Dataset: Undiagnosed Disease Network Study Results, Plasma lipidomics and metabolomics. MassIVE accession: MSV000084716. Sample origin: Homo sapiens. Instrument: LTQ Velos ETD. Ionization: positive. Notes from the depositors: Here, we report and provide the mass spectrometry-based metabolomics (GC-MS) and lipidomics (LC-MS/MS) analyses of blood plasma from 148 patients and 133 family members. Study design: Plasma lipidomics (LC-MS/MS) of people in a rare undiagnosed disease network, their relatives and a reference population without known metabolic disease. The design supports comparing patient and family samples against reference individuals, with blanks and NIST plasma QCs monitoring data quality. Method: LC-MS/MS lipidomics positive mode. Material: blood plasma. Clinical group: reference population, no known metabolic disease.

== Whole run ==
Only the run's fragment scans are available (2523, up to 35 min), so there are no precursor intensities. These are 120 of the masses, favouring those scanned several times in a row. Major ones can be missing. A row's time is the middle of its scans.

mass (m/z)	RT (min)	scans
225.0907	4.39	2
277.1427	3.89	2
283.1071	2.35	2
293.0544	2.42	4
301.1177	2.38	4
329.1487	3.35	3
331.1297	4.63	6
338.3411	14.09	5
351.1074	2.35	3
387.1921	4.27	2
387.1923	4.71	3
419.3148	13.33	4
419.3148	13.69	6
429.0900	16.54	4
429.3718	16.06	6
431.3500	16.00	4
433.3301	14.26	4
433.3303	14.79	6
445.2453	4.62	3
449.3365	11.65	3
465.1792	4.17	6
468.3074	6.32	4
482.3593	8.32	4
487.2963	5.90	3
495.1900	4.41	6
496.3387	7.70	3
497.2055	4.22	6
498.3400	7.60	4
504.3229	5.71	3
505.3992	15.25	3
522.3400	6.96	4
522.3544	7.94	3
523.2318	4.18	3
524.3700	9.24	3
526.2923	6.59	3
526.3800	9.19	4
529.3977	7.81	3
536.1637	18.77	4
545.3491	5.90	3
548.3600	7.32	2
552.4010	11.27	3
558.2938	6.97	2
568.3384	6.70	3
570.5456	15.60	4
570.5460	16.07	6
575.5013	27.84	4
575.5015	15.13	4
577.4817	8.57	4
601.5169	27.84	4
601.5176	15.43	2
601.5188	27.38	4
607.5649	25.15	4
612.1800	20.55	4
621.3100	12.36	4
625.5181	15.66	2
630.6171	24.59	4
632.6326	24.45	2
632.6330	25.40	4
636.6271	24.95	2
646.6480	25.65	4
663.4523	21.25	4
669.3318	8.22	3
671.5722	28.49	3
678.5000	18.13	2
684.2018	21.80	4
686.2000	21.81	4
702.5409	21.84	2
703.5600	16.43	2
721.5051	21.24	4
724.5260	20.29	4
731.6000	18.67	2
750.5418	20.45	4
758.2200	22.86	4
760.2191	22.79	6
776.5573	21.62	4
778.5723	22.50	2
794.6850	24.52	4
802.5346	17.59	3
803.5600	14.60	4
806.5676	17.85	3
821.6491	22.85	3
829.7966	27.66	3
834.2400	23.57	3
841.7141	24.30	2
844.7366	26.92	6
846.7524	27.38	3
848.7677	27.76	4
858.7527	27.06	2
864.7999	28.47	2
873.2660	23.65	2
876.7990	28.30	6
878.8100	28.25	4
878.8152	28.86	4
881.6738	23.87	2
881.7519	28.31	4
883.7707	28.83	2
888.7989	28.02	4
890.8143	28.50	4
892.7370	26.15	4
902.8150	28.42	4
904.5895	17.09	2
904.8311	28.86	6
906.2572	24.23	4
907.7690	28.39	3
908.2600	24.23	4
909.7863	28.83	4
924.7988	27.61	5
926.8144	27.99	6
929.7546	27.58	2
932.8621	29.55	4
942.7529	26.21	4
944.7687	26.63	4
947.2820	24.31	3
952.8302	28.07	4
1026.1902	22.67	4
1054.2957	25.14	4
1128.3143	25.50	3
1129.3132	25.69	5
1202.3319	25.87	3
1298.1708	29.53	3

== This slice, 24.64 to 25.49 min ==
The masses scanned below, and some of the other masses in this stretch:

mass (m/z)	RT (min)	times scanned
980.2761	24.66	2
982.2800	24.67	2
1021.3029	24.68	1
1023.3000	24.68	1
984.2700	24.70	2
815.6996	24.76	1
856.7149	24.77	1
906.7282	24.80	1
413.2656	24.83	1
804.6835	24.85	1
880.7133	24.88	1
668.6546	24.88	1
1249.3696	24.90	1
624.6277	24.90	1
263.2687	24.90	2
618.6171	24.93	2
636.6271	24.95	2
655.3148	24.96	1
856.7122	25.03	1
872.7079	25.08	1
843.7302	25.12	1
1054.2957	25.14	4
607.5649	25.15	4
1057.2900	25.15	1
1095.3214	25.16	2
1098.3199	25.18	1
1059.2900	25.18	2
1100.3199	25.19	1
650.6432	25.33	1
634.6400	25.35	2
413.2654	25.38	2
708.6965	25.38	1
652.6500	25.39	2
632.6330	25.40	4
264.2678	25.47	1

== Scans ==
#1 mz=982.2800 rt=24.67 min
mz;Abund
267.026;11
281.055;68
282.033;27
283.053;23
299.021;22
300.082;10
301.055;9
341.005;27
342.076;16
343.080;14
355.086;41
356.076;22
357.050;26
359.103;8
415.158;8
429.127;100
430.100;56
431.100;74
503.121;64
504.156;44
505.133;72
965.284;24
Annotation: Best ion formula, uncertain: C43H52NO25+. (p = 0.59).
Annotated peaks:
  505.133 = C24H25O12+
  504.156 = C17H30NO16+
  503.121 = C27H21NO9+•
  431.100 = C24H17NO7+•
  429.127 = C33H17O+
  415.158 = C19H27O10+
  356.076 = C18H14NO7+
  355.086 = C12H19O12+
  343.080 = C18H15O7+
  342.076 = C21H12NO4+
  301.055 = C12H13O9+

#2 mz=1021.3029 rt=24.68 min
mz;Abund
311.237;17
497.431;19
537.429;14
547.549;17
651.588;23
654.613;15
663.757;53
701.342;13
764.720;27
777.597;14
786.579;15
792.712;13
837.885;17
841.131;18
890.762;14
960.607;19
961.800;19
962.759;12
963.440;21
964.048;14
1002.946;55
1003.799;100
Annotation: Best ion formula, uncertain: C47H54N2NaO22+. This ion alone may not settle the call. Much of the strong signal is not assigned to this ion.

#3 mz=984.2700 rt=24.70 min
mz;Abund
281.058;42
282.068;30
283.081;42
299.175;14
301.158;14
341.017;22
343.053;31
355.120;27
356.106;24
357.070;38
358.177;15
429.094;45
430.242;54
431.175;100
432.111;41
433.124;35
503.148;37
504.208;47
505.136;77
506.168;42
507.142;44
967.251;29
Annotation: Reads as siloxane background ion. This scan alone may not settle the call. (p = 0.93)

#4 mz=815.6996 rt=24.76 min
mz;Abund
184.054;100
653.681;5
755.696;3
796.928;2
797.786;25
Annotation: Best ion formula, uncertain: C47H96N2O6P+. This scan alone may not settle the call. Much of the strong signal is not assigned to this ion.

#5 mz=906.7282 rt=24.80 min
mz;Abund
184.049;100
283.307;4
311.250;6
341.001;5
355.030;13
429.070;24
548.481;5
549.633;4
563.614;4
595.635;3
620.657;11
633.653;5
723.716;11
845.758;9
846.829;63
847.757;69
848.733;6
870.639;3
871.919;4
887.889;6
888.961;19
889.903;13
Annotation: Best ion formula, uncertain: C54H101NO7P+. This scan alone may not settle the call.

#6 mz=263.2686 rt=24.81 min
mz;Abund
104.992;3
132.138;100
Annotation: Best ion formula, uncertain: C14H35N2O2+. (p = 0.74).
Annotated peaks:
  132.138 = C7H18NO+

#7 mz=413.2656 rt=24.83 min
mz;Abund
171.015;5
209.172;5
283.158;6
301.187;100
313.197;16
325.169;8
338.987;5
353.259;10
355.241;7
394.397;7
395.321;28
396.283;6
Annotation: Best ion formula, uncertain: C24H38NaO4+. This scan alone may not settle the call.

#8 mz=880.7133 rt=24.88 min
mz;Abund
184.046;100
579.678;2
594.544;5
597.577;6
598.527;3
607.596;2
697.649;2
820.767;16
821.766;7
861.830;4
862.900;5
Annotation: Best ion formula, uncertain: C52H99NO7P+. This scan alone may not settle the call.

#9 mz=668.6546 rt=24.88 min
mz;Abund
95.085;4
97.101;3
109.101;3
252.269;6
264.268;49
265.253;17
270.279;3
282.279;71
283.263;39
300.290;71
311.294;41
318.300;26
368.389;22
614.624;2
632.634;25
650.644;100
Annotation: Likely the lipid Cer 42:0;O3 (C42H85NO4, [M+H]+). (p = 0.75).
Annotated peaks:
  650.644 = C42H84NO3+ loss of H2O
  632.634 = C42H82NO2+ loss of 2 H2O
  368.389 = C24H50NO+
  318.300 = C18H40NO3+
  311.294 = C20H39O2+
  300.290 = C18H38NO2+
  283.263 = C18H35O2+
  282.279 = C18H36NO+
  265.253 = C18H33O+
  264.268 = C18H34N+
  252.269 = C17H34N+
  95.085 = C7H11+

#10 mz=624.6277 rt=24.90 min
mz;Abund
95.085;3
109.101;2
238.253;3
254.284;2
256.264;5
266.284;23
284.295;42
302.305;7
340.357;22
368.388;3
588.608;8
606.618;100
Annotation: [M+H]+ of Cer 40:0;O2, C40H81NO3; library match, given at the level the spectrum supports. Class: ceramide.
Annotated peaks:
  606.618 = C40H80NO2+ loss of H2O
  588.608 = C40H78NO+ loss of 2 H2O
  368.388 = C24H50NO+
  340.357 = C22H46NO+
  302.305 = C18H40NO2+
  284.295 = C18H38NO+
  266.284 = C18H36N+
  256.264 = C16H34NO+
  254.284 = C17H36N+
  238.253 = C16H32N+
  109.101 = C8H13+
  95.085 = C7H11+

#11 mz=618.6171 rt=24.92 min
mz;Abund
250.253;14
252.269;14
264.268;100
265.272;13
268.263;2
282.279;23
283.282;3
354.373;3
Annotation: Ion formula C41H80NO2+; adduct and structure open. (p = 1.00). Likely class: Sphingolipids.
Annotated peaks:
  282.279 = C18H36NO+
  264.268 = C18H34N+
  252.269 = C17H34N+
  250.253 = C17H32N+

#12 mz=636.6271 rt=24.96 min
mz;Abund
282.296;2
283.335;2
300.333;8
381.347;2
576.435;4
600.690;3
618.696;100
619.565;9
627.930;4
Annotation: Best ion formula, uncertain: C41H82NO3+. This scan alone may not settle the call. Much of the strong signal is not assigned to this ion.

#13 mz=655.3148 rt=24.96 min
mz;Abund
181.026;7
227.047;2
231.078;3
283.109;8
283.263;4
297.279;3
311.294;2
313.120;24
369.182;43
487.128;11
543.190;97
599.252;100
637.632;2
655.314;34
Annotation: Precursor loses C4H8 to 599.252. Formula candidates: C33H53O9P2+ 0.25.

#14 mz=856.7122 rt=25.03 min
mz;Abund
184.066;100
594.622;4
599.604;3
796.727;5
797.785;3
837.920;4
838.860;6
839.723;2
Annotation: Best ion formula, uncertain: C50H99NO7P+. This scan alone may not settle the call.

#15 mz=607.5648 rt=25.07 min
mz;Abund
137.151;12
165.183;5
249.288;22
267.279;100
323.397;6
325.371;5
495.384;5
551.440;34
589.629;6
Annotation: Ion formula C39H75O4+; adduct and structure open. This scan alone may not settle the call.

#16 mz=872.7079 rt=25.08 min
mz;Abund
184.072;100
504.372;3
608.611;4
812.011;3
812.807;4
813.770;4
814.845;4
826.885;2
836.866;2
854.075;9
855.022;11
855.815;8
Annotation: [M+H]+ of PC 42:1, C50H98NO8P (rule-based lipid annotation).

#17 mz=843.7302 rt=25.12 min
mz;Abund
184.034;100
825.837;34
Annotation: Best ion formula, uncertain: C49H100N2O6P+. This scan alone may not settle the call. Much of the strong signal is not assigned to this ion.

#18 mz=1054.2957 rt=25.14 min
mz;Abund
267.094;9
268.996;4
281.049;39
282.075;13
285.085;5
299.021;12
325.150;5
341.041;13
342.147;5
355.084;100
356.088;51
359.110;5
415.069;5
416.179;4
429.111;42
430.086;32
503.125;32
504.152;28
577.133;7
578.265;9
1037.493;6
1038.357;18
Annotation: Reads as siloxane background ion. This scan alone may not settle the call. (p = 0.93)

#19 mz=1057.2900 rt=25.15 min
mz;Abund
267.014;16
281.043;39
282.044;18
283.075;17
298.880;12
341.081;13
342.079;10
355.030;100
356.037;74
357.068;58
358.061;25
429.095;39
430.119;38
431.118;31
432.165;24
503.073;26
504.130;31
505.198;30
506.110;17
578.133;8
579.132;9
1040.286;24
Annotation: Reads as siloxane background ion. This scan alone may not settle the call. (p = 0.93)

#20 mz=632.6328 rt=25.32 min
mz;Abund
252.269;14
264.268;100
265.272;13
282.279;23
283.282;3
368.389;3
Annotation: The fragments point to ceramide: Cer 18:1;O2/24:0, C42H83NO3, [M+H-H2O]+. Double-bond positions are not determined.
Annotated peaks:
  282.279 = C18H36NO+
  264.268 = C18H34N+
  252.269 = C17H34N+

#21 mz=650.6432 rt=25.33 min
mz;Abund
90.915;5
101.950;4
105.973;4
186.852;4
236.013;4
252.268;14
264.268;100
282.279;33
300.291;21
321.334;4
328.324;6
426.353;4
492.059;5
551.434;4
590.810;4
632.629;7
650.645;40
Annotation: Comes out with scan 20, and together they fit one molecule, C42H83NO3, as [M+H-H2O]+ there and [M+H]+ here. Level 3: Cer 18:1;O2/24:0 | C42H83NO3 | [M+H]+.
Annotated peaks:
  650.645 = precursor
  282.279 = C18H36NO+
  264.268 = C18H34N+
  252.268 = C17H34N+

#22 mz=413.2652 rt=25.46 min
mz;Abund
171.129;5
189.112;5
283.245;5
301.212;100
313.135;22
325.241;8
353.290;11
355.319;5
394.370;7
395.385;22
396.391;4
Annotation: Best ion formula, uncertain: C24H38NaO4+. This scan alone may not settle the call.

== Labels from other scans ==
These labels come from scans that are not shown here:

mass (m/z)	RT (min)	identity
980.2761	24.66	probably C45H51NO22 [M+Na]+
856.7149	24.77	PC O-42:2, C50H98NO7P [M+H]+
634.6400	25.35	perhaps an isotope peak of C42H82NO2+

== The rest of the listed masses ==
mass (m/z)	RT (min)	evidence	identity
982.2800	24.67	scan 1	tentatively C43H52NO25+
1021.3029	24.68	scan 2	tentatively C47H54N2NaO22+ (the spectrum may be mixed)
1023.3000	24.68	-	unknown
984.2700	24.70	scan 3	probably a siloxane background ion
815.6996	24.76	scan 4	tentatively C47H96N2O6P+ (the spectrum may be mixed)
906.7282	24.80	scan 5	tentatively C54H101NO7P+
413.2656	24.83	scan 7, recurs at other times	tentatively C24H38NaO4+ (perhaps background, or a peak's tail)
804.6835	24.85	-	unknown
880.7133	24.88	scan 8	tentatively C52H99NO7P+
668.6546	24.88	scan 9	likely Cer 42:0;O3, C42H85NO4 [M+H]+
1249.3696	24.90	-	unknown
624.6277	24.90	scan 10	putatively Cer 40:0;O2, C40H81NO3 [M+H]+
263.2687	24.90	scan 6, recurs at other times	tentatively C14H35N2O2+ (perhaps background, or a peak's tail)
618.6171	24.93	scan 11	C41H80NO2+
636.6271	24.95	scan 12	tentatively C41H82NO3+ (the spectrum may be mixed)
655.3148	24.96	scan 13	unknown
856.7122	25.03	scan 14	tentatively C50H99NO7P+
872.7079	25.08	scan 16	PC 42:1, C50H98NO8P [M+H]+
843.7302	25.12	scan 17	tentatively C49H100N2O6P+ (the spectrum may be mixed)
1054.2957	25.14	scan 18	probably a siloxane background ion
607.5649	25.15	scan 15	probably C39H75O4+
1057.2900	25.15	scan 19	probably a siloxane background ion
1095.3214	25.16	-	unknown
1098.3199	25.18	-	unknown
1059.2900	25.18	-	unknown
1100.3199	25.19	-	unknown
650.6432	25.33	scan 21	Cer 18:1;O2/24:0, C42H83NO3 [M+H]+
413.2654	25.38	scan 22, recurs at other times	tentatively C24H38NaO4+ (perhaps background, or a peak's tail)
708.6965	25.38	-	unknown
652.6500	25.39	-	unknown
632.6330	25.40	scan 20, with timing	probably [M+H-H2O]+ of the molecule that gives 650.6432 (Cer 18:1;O2/24:0)
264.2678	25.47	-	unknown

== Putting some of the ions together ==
- At 25.33 min, 2 masses probably come from one molecule, Cer 18:1;O2/24:0 (C42H83NO3): 650.6432 [M+H]+ and 632.6330 [M+H-H2O]+.